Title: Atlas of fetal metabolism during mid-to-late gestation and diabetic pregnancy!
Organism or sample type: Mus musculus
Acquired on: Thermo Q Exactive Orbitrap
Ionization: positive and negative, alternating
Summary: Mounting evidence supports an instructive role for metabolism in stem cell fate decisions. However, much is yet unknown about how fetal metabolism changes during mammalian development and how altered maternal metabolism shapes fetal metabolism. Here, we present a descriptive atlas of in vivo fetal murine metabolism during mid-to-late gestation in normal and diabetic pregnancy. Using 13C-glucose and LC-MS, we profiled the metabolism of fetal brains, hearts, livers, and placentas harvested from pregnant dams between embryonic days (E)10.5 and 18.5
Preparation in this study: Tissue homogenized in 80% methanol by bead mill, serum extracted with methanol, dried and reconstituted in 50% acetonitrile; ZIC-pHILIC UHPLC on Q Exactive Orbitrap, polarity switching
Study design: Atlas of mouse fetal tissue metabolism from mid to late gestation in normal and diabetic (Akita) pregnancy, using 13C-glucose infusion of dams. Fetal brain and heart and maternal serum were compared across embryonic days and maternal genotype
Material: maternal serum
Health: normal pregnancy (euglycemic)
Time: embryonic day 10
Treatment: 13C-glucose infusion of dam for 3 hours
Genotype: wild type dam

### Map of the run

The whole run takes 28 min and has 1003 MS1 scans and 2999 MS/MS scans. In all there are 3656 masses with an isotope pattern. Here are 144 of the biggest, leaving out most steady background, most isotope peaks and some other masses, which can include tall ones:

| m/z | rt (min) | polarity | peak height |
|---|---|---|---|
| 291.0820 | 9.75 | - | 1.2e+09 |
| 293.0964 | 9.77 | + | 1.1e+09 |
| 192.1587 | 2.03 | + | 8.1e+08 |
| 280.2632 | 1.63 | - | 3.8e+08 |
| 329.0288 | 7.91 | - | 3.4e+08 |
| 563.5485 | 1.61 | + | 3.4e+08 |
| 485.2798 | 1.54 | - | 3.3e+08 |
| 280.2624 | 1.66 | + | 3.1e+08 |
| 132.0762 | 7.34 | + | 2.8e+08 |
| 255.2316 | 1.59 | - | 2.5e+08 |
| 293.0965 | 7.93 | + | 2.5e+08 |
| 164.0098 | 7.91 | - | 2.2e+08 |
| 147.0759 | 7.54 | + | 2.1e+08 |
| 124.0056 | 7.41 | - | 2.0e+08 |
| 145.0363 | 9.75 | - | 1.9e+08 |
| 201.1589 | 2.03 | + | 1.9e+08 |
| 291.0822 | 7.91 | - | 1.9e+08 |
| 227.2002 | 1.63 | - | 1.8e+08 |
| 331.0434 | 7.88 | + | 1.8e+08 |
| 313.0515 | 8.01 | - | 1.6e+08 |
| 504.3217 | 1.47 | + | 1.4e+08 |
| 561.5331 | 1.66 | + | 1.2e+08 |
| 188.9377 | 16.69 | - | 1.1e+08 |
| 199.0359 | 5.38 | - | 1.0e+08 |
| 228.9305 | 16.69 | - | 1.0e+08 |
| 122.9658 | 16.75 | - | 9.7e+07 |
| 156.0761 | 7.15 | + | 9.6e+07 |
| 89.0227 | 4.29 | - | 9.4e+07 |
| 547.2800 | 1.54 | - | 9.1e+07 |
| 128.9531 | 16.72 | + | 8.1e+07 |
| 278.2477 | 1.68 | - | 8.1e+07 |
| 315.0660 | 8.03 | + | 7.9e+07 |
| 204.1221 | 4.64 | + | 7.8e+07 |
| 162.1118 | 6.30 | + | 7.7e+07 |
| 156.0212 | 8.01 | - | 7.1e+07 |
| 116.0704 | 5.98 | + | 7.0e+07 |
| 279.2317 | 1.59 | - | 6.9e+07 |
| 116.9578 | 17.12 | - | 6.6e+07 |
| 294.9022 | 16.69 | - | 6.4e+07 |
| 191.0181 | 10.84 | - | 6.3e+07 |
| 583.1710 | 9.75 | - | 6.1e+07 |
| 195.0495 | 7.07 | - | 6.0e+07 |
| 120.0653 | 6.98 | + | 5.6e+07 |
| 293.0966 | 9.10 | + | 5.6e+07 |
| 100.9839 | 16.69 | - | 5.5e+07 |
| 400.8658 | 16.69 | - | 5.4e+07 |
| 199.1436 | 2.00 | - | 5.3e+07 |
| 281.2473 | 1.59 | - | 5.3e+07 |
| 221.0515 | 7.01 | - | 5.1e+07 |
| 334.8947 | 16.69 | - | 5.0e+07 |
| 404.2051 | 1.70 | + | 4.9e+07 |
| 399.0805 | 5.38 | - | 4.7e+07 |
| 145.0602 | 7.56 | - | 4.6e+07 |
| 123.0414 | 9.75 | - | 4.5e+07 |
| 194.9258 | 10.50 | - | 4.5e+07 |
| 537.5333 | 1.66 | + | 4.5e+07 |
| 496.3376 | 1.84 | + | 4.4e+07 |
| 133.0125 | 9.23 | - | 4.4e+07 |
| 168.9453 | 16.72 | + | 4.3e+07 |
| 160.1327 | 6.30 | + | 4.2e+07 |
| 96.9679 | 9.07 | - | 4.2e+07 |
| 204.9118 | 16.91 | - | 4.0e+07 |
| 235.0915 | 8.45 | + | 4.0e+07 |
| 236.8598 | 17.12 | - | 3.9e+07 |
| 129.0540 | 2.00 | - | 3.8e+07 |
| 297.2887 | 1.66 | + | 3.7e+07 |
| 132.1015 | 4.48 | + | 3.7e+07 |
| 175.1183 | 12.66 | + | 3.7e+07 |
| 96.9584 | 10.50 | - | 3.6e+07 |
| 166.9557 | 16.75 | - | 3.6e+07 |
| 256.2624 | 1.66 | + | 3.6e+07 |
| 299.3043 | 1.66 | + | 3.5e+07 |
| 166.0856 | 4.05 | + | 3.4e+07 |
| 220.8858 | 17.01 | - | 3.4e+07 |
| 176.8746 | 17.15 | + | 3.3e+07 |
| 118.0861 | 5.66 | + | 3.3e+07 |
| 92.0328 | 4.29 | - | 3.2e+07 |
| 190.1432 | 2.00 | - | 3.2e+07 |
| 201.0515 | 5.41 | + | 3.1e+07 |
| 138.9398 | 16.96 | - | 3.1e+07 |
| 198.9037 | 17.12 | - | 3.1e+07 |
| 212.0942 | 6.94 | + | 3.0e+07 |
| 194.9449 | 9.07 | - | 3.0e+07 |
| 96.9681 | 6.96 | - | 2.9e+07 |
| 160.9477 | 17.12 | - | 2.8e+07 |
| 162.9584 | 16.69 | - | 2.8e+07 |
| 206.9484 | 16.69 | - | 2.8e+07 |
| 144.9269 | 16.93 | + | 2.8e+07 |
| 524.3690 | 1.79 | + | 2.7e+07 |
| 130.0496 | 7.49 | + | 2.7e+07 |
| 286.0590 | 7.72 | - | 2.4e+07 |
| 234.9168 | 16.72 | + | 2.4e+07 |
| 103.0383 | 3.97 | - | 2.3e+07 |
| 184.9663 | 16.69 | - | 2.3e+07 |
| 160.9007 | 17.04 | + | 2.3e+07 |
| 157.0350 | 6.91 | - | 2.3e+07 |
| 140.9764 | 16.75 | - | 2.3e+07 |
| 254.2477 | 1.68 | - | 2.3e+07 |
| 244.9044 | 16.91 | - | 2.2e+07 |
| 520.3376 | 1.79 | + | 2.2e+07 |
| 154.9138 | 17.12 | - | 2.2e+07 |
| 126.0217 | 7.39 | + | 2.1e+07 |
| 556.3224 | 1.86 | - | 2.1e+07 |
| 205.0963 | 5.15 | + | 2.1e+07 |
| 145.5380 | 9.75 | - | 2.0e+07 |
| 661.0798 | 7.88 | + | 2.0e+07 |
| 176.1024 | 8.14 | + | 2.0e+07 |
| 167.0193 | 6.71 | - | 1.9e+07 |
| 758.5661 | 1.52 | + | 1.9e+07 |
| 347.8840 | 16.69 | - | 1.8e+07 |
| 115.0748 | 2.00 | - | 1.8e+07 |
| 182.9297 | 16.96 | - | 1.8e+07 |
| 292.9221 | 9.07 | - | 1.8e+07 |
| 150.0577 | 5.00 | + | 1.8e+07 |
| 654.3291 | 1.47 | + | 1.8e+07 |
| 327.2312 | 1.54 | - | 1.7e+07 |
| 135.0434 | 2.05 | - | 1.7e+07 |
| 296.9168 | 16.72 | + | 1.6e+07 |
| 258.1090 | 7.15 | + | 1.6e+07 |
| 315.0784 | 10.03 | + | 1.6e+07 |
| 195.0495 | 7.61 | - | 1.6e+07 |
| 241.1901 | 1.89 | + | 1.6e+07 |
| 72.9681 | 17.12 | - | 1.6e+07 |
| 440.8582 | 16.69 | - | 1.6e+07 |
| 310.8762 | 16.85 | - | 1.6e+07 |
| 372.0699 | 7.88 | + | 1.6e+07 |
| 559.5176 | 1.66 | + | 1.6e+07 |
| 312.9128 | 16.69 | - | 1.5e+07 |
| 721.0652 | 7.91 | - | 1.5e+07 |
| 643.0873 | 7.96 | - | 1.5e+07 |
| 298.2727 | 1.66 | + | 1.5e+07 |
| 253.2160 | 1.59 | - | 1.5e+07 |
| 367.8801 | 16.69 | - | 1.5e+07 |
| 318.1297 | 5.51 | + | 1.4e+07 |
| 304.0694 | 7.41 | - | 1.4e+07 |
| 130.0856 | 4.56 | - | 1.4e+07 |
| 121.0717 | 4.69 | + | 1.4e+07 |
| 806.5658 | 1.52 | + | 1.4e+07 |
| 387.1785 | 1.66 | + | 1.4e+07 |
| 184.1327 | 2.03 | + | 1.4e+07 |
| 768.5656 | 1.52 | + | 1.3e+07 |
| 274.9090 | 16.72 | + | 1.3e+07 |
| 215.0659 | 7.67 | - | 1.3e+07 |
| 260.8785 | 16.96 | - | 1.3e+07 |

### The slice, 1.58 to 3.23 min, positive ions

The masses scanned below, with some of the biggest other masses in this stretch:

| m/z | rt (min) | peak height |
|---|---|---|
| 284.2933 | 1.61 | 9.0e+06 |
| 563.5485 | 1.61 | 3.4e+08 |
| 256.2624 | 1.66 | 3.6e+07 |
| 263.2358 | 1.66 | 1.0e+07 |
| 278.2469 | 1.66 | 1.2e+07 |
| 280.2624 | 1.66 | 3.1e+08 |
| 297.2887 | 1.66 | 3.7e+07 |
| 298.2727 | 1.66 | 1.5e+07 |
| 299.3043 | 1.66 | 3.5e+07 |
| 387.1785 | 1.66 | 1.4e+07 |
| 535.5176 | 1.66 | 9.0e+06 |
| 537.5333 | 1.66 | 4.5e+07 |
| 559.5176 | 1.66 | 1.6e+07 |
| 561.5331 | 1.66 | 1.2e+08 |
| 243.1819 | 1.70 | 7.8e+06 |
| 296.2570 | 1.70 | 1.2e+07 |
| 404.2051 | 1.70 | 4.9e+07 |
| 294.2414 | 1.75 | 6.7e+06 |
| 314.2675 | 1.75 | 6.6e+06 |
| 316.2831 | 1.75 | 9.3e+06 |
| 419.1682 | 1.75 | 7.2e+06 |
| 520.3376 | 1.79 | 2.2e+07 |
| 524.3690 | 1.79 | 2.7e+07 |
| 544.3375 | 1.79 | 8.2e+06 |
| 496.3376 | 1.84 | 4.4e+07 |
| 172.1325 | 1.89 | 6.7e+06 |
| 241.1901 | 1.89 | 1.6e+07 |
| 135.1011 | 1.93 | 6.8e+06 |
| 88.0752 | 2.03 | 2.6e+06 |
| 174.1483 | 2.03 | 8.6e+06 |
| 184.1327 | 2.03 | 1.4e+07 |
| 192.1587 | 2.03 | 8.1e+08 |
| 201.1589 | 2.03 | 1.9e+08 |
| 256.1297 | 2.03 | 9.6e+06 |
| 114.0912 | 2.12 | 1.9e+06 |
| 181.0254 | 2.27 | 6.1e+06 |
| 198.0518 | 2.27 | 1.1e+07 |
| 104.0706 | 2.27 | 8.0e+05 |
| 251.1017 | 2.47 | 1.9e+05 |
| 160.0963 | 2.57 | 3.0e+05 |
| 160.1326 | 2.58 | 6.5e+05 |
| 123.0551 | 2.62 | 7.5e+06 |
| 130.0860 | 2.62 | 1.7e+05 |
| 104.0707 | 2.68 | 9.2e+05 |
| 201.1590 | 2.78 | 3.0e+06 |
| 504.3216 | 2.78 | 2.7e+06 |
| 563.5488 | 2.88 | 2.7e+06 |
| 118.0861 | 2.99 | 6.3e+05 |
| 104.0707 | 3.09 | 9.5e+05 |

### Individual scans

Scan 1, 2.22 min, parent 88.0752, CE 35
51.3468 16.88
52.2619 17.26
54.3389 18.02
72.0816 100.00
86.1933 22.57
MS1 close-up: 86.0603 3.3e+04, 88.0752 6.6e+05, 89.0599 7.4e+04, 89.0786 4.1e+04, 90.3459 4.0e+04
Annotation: The ion is C4H10NO+. This scan alone may not settle the call.

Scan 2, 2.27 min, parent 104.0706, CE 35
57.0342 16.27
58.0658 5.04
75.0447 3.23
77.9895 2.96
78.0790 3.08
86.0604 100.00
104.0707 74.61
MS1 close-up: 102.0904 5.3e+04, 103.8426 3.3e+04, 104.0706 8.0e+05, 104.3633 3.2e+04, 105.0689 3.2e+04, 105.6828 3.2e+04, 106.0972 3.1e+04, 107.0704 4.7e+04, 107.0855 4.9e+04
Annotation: Tentatively 3-aminoisobutanoic acid, CC(CN)C(=O)O or a related isomer (C4H9NO2, [M+H]+).
Fragment ions:
- 57.0342: C3H5O+ (loss of CH5NO)
- 58.0658: C3H8N+ (loss of CH2O2)
- 86.0604: C4H8NO+ (loss of H2O)
- 104.0707: precursor
Candidates for C4H9NO2 [M+H]+, with the chance of each:
- 3-aminoisobutanoic acid, CC(CN)C(=O)O (0.40)
- not listed (0.60)

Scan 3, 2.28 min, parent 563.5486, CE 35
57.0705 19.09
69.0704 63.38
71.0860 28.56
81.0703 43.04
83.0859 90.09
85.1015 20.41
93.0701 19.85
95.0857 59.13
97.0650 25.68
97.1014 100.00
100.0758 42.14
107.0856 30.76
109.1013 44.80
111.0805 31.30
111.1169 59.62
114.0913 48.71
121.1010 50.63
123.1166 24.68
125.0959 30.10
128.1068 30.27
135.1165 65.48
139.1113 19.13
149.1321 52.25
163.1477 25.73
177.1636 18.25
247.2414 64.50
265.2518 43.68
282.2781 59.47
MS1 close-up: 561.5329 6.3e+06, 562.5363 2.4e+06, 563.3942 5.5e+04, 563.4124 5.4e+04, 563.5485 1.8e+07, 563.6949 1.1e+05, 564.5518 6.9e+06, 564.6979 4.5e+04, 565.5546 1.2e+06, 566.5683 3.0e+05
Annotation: The ion is C36H71N2O2+. This scan alone may not settle the call.
Fragment ions:
- 57.0705: C4H9+
- 69.0704: C5H9+
- 71.0860: C5H11+
- 81.0703: C6H9+
- 83.0859: C6H11+
- 85.1015: C6H13+
- 93.0701: C7H9+
- 95.0857: C7H11+
- 97.0650: C6H9O+
- 97.1014: C7H13+
- 100.0758: C5H10NO+
- 107.0856: C8H11+
- 109.1013: C8H13+
- 111.0805: C7H11O+
- 111.1169: C8H15+
- 114.0913: C6H12NO+
- 121.1010: C9H13+
- 123.1166: C9H15+
- 125.0959: C8H13O+
- 128.1068: C7H14NO+
- 135.1165: C10H15+
- 139.1113: C9H15O+
- 149.1321: C11H17+
- 163.1477: C12H19+
- 177.1636: C13H21+
- 247.2414: C18H31+
- 265.2518: C18H33O+
- 282.2781: C18H36NO+

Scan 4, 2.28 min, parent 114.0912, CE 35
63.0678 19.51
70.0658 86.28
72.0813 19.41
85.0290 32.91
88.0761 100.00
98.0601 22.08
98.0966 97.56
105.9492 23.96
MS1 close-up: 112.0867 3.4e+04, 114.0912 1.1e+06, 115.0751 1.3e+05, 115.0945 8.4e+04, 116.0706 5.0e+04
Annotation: Ion C6H12NO+, likely [M+H]+ of C6H11NO; structure open.
Fragment ions:
- 70.0658: C4H8N+ (loss of C2H4O)
- 72.0813: C4H10N+ (loss of C2H2O)
- 88.0761: C4H10NO+ (loss of C2H2)
- 98.0601: C5H8NO+ (loss of CH4)

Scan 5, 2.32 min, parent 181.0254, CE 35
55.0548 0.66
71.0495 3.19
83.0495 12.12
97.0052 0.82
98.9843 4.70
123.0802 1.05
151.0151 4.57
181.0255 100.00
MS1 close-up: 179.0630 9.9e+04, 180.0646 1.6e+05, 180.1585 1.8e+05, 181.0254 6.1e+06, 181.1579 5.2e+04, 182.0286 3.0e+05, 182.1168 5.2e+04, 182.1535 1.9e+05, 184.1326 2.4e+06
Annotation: Ion C5H10O5P+, likely [M+H]+ of C5H9O5P; structure open.
Fragment ions:
- 55.0548: C4H7+ (loss of CH3O5P)
- 71.0495: C4H7O+ (loss of CH3O4P)
- 83.0495: C5H7O+ (loss of H3PO4)
- 97.0052: CH6O3P+ (loss of C4H4O2)
- 98.9843: H4O4P+ (loss of C5H6O)
- 151.0151: C4H8O4P+ (loss of CH2O)
- 181.0255: precursor
Candidates for C5H9O5P [M+H]+, with the chance of each:
- O=P12OCC(CO)(CO1)CO2 (0.31)
- O=P1(O)OCC2(COC2)CO1 (in silico) (0.06)
- not listed (0.63)

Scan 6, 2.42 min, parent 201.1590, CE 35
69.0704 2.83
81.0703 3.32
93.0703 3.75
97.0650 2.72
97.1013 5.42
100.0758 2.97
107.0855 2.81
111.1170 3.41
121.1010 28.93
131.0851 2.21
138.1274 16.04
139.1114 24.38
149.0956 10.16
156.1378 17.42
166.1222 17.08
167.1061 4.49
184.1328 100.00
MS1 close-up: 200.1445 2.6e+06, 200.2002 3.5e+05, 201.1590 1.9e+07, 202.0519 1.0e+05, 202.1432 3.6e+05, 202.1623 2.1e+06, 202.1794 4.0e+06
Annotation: [M+H]+ of C10H20N2O2; best candidate, uncertain: decanediamide, NC(=O)CCCCCCCCC(N)=O. Class: Fatty Acyls.
Fragment ions:
- 97.1013: C7H13+ (loss of C3H8N2O2)
- 121.1010: C9H13+
- 138.1274: C9H16N+ (loss of CH5NO2)
- 139.1114: C9H15O+ (loss of CH6N2O)
- 156.1378: C9H18NO+ (loss of CH3NO)
- 166.1222: C10H16NO+ (loss of H2O + NH3)
- 184.1328: C10H18NO2+ (loss of NH3)
Candidates for C10H20N2O2 [M+H]+, with the chance of each:
- decanediamide, NC(=O)CCCCCCCCC(N)=O (0.63)
- 2-methylnonanediamide, CC(CCCCCCC(N)=O)C(N)=O (0.03)
- not listed (0.34)

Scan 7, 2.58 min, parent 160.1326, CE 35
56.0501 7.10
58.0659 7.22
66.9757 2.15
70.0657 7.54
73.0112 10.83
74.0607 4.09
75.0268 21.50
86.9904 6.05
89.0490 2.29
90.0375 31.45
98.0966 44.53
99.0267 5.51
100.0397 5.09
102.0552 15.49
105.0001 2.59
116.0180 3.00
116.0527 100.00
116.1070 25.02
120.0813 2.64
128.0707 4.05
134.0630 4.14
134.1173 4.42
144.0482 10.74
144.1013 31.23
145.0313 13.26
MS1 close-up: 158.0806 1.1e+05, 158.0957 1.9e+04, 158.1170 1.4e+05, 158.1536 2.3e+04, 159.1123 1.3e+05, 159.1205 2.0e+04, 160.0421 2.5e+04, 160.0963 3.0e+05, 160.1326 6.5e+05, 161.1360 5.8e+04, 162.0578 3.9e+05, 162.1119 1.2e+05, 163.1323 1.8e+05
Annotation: The ion is C8H18NO2+. Some main peaks are unassigned, so the spectrum may be mixed.

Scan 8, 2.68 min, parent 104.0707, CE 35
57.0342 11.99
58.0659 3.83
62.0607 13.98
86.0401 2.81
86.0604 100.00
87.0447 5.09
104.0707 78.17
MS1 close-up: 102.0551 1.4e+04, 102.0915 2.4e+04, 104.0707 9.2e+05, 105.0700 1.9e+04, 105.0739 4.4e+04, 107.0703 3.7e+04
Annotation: Tentatively 3-aminoisobutanoic acid, CC(CN)C(=O)O or a related isomer (C4H9NO2, [M+H]+).
Fragment ions:
- 57.0342: C3H5O+ (loss of CH5NO)
- 62.0607: C2H8NO+ (loss of C2H2O)
- 86.0604: C4H8NO+ (loss of H2O)
- 87.0447: C4H7O2+ (loss of NH3)
- 104.0707: precursor
Candidates for C4H9NO2 [M+H]+, with the chance of each:
- 3-aminoisobutanoic acid, CC(CN)C(=O)O (0.39)
- not listed (0.61)

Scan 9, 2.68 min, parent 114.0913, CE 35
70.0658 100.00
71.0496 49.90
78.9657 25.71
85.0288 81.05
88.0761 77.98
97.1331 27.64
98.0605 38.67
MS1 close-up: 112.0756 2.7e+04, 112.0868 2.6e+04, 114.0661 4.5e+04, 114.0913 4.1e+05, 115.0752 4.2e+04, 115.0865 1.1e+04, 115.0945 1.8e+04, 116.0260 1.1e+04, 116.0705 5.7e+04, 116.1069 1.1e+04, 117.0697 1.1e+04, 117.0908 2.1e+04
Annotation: Tentative composition C6H12NO+.
Fragment ions:
- 70.0658: C4H8N+ (loss of C2H4O)
- 71.0496: C4H7O+ (loss of C2H5N)
- 88.0761: C4H10NO+ (loss of C2H2)
- 98.0605: C5H8NO+ (loss of CH4)

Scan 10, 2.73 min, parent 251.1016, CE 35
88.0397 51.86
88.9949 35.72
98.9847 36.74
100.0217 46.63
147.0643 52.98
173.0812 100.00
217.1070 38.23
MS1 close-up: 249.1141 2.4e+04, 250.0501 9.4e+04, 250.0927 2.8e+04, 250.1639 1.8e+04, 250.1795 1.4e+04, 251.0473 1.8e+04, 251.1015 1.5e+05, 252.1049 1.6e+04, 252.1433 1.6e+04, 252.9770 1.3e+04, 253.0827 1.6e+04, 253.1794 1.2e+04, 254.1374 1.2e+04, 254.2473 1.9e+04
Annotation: Ion C12H15N2O4+, likely [M+H]+ of C12H14N2O4; structure open. This scan alone may not settle the call.
Fragment ions:
- 88.0397: C3H6NO2+ (loss of C9H9NO2)
- 147.0643: C6H11O4+ (loss of C6H4N2)
- 173.0812: C8H13O4+ (loss of C4H2N2)
Candidates for C12H14N2O4 [M+H]+, with the chance of each:
- 2-acetamido-4-(2-aminophenyl)-4-oxobutanoic acid, CC(=O)NC(CC(=O)c1ccccc1N)C(=O)O (0.21)
- 2-acetamido-4-anilino-4-oxobutanoic acid, CC(=O)NC(CC(=O)Nc1ccccc1)C(=O)O (0.03)
- 3-acetamido-4-anilino-4-oxobutanoic acid, CC(=O)NC(CC(=O)O)C(=O)Nc1ccccc1 (0.03)
- not listed (0.73)

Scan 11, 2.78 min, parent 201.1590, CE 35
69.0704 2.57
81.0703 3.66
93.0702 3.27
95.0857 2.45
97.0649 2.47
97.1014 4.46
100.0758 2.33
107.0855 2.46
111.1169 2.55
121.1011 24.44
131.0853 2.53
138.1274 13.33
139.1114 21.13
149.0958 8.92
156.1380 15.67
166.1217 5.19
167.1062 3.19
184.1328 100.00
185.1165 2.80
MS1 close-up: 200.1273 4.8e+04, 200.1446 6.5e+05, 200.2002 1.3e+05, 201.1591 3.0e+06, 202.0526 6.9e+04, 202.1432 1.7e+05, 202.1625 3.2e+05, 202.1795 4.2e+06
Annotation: [M+H]+ of C10H20N2O2; best candidate, uncertain: decanediamide, NC(=O)CCCCCCCCC(N)=O. Class: Fatty Acyls.
Fragment ions:
- 97.1014: C7H13+ (loss of C3H8N2O2)
- 121.1011: C9H13+
- 138.1274: C9H16N+ (loss of CH5NO2)
- 139.1114: C9H15O+ (loss of CH6N2O)
- 156.1380: C9H18NO+ (loss of CH3NO)
- 166.1217: C10H16NO+ (loss of H2O + NH3)
- 184.1328: C10H18NO2+ (loss of NH3)
Candidates for C10H20N2O2 [M+H]+, with the chance of each:
- decanediamide, NC(=O)CCCCCCCCC(N)=O (0.63)
- 2-methylnonanediamide, CC(CCCCCCC(N)=O)C(N)=O (0.03)
- not listed (0.34)

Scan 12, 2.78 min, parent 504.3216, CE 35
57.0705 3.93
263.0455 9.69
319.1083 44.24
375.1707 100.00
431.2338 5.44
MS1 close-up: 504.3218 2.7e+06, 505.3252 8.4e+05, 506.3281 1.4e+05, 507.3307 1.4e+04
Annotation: [M+NH4]+ of C29H43O4P; best candidate, uncertain: CC(C)(C)c1cc2c(c(C(C)(C)C)c1)OP(=O)(O)Oc1c(cc(C(C)(C)C)cc1C(C)(C)C)C2.
Fragment ions:
- 263.0455: C13H12O4P+
- 319.1083: C17H20O4P+ (loss of C12H27N)
- 375.1707: C21H28O4P+ (loss of C8H19N)
- 431.2338: C25H36O4P+ (loss of C4H11N)
Candidates for C29H43O4P [M+NH4]+, with the chance of each:
- CC(C)(C)c1cc2c(c(C(C)(C)C)c1)OP(=O)(O)Oc1c(cc(C(C)(C)C)cc1C(C)(C)C)C2 (0.62)
- not listed (0.38)

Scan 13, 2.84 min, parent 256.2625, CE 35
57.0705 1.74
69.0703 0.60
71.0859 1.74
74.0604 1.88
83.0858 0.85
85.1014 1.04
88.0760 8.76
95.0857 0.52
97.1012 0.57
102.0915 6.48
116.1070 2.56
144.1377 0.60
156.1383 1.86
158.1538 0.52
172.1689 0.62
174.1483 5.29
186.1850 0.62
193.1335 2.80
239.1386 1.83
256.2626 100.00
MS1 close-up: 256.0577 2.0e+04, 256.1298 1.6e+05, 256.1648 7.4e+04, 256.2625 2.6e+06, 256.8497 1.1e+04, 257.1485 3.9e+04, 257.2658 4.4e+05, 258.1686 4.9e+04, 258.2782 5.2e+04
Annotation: [M+H]+ of C16H33NO; probably Palmitamide, CCCCCCCCCCCCCCCC(N)=O or a near isomer. Class: Fatty Acyls.
Fragment ions:
- 57.0705: C4H9+ (loss of C12H25NO)
- 69.0703: C5H9+ (loss of C11H25NO)
- 71.0859: C5H11+ (loss of C11H23NO)
- 74.0604: C3H8NO+ (loss of C13H26)
- 83.0858: C6H11+ (loss of C10H23NO)
- 85.1014: C6H13+ (loss of C10H21NO)
- 88.0760: C4H10NO+ (loss of C12H24)
- 95.0857: C7H11+
- 97.1012: C7H13+ (loss of C9H21NO)
- 102.0915: C5H12NO+ (loss of C11H22)
- 116.1070: C6H14NO+ (loss of C10H20)
- 144.1377: C8H18NO+ (loss of C8H16)
- 156.1383: C9H18NO+ (loss of C7H16)
- 158.1538: C9H20NO+ (loss of C7H14)
- 172.1689: C10H22NO+ (loss of C6H12)
- 186.1850: C11H24NO+ (loss of C5H10)
- 256.2626: precursor

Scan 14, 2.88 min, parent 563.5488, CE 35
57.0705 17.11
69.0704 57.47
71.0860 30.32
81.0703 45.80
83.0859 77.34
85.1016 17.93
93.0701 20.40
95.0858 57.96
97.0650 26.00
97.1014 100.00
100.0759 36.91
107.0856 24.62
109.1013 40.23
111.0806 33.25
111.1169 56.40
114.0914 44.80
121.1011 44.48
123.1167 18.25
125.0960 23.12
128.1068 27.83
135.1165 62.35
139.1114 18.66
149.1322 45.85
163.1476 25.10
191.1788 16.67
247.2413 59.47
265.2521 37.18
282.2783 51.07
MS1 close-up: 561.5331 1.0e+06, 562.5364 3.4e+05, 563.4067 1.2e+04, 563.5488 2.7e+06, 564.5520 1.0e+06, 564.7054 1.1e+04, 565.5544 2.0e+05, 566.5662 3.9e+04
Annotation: The ion is C36H71N2O2+. This scan alone may not settle the call.
Fragment ions:
- 57.0705: C4H9+
- 69.0704: C5H9+
- 71.0860: C5H11+
- 81.0703: C6H9+
- 83.0859: C6H11+
- 85.1016: C6H13+
- 93.0701: C7H9+
- 95.0858: C7H11+
- 97.0650: C6H9O+
- 97.1014: C7H13+
- 100.0759: C5H10NO+
- 107.0856: C8H11+
- 109.1013: C8H13+
- 111.0806: C7H11O+
- 111.1169: C8H15+
- 114.0914: C6H12NO+
- 121.1011: C9H13+
- 123.1167: C9H15+
- 125.0960: C8H13O+
- 128.1068: C7H14NO+
- 135.1165: C10H15+
- 139.1114: C9H15O+
- 149.1322: C11H17+
- 163.1476: C12H19+
- 191.1788: C14H23+
- 247.2413: C18H31+
- 265.2521: C18H33O+
- 282.2783: C18H36NO+

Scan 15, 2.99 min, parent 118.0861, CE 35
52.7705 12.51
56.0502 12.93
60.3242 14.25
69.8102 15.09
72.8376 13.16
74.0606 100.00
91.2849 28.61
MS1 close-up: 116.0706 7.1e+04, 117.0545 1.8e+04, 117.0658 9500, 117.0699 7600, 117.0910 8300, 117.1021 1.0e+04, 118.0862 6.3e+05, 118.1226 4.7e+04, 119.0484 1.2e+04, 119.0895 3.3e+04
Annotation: Tentative composition C5H12NO2+.
Fragment ions:
- 56.0502: C3H6N+ (loss of C2H6O2)
- 74.0606: C3H8NO+ (loss of C2H4O)

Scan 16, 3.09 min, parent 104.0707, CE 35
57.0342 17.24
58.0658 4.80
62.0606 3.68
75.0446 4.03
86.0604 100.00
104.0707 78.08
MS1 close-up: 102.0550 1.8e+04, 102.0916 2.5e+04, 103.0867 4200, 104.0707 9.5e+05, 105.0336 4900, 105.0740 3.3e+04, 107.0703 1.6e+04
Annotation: Tentatively 3-aminoisobutanoic acid, CC(CN)C(=O)O or a related isomer (C4H9NO2, [M+H]+).
Fragment ions:
- 57.0342: C3H5O+ (loss of CH5NO)
- 58.0658: C3H8N+ (loss of CH2O2)
- 75.0446: C3H7O2+ (loss of CH3N)
- 86.0604: C4H8NO+ (loss of H2O)
- 104.0707: precursor
Candidates for C4H9NO2 [M+H]+, with the chance of each:
- 3-aminoisobutanoic acid, CC(CN)C(=O)O (0.40)
- not listed (0.60)

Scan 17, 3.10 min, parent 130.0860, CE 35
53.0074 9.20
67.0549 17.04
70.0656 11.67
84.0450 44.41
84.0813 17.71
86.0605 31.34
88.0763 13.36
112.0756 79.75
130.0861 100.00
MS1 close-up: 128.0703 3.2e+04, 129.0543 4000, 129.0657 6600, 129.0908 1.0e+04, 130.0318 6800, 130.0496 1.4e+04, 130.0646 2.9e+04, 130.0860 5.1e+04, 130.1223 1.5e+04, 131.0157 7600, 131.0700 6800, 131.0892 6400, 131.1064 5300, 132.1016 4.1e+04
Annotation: Ion C6H12NO2+, likely [M+H]+ of C6H11NO2; structure open. The spectrum may be mixed.
Fragment ions:
- 67.0549: C5H7+ (loss of CH5NO2)
- 70.0656: C4H8N+ (loss of C2H4O2)
- 84.0450: C4H6NO+ (loss of C2H6O)
- 84.0813: C5H10N+ (loss of CH2O2)
- 86.0605: C4H8NO+ (loss of C2H4O)
- 88.0763: C4H10NO+ (loss of C2H2O)
- 112.0756: C6H10NO+ (loss of H2O)
- 130.0861: precursor

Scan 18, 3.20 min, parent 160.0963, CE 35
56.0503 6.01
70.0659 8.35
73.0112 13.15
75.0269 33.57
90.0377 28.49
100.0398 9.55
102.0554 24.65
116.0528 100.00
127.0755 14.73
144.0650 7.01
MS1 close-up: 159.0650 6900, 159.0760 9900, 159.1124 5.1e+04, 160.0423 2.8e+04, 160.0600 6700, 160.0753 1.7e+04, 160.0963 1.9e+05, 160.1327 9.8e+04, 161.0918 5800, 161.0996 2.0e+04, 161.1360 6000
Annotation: The ion is C7H14NO3+. This scan alone may not settle the call. Some main peaks are unassigned, so the spectrum may be mixed.

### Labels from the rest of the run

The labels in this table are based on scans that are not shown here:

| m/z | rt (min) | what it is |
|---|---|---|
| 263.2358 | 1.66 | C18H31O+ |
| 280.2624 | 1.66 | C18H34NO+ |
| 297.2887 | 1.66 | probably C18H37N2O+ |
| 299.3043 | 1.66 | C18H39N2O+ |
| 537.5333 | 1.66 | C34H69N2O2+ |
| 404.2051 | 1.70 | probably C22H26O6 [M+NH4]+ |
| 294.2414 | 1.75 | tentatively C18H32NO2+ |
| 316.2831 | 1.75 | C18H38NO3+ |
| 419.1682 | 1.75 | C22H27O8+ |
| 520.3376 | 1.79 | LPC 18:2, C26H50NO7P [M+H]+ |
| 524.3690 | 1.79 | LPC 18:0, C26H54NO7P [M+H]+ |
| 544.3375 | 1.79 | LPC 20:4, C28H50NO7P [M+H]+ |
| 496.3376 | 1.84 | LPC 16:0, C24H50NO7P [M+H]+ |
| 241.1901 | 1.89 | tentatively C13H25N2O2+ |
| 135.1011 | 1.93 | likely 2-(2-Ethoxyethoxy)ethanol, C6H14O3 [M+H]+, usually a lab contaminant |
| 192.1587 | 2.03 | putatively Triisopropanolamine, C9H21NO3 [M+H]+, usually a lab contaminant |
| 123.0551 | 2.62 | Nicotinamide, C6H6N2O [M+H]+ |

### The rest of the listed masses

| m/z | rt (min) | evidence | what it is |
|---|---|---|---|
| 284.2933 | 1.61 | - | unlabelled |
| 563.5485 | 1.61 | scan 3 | probably C36H71N2O2+ |
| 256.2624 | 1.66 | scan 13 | likely Palmitamide or an isomer, C16H33NO [M+H]+, usually a lab contaminant |
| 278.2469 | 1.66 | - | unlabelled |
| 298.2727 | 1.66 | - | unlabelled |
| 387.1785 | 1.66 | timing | probably [M+H]+ of the molecule that gives 404.2051 (C22H26O6) |
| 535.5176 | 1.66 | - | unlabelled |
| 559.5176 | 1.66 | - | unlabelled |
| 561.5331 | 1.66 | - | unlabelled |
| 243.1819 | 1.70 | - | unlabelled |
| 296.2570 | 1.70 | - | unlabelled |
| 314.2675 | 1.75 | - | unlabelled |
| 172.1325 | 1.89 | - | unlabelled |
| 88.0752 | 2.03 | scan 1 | probably C4H10NO+ |
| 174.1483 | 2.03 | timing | probably [M+H-H2O]+ of the molecule that gives 192.1587 (putatively Triisopropanolamine), usually a lab contaminant |
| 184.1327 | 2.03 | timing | probably [M+H-NH3]+ of the molecule that gives 201.1589 (tentatively decanediamide) |
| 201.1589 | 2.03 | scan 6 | tentatively decanediamide, C10H20N2O2 [M+H]+ |
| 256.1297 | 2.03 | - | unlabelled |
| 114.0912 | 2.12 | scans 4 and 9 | probably C6H11NO [M+H]+ |
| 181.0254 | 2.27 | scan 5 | probably C5H9O5P [M+H]+ |
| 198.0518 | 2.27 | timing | probably [M+NH4]+ of the molecule that gives 181.0254 (C5H9O5P) |
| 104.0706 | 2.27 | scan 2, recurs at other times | tentatively 3-aminoisobutanoic acid or an isomer, C4H9NO2 [M+H]+ (perhaps background, or a peak's tail) |
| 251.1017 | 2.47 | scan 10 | probably C12H14N2O4 [M+H]+ |
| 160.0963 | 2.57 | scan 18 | probably C7H14NO3+ (the spectrum may be mixed) |
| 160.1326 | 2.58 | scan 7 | probably C8H18NO2+ (the spectrum may be mixed) |
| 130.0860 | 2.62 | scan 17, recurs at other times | probably C6H11NO2 [M+H]+ (the spectrum may be mixed) (perhaps background, or a peak's tail) |
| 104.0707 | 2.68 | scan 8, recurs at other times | tentatively 3-aminoisobutanoic acid or an isomer, C4H9NO2 [M+H]+ (perhaps background, or a peak's tail) |
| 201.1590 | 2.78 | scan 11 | tentatively decanediamide, C10H20N2O2 [M+H]+ |
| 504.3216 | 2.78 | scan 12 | tentatively CC(C)(C)c1cc2c(c(C(C)(C)C)c1)OP(=O)(O)Oc1c(cc(C(C)(C)C)cc1C(C)(C)C)C2, C29H43O4P [M+NH4]+, usually a lab contaminant |
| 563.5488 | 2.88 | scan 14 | probably C36H71N2O2+ |
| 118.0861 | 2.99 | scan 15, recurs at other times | tentatively C5H12NO2+ (perhaps background, or a peak's tail) |
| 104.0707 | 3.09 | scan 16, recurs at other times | tentatively 3-aminoisobutanoic acid or an isomer, C4H9NO2 [M+H]+ (perhaps background, or a peak's tail) |

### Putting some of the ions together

- At 1.70 min, 2 masses probably come from one molecule, C22H26O6: 404.2051 [M+NH4]+ and 387.1785 [M+H]+.
- At 2.03 min, 2 masses probably come from one molecule, putatively Triisopropanolamine (C9H21NO3), usually a lab contaminant: 192.1587 [M+H]+ and 174.1483 [M+H-H2O]+.
- At 2.03 min, 2 masses probably come from one molecule, tentatively decanediamide (C10H20N2O2): 201.1589 [M+H]+ and 184.1327 [M+H-NH3]+.
- At 2.27 min, 2 masses probably come from one molecule, C5H9O5P: 181.0254 [M+H]+ and 198.0518 [M+NH4]+.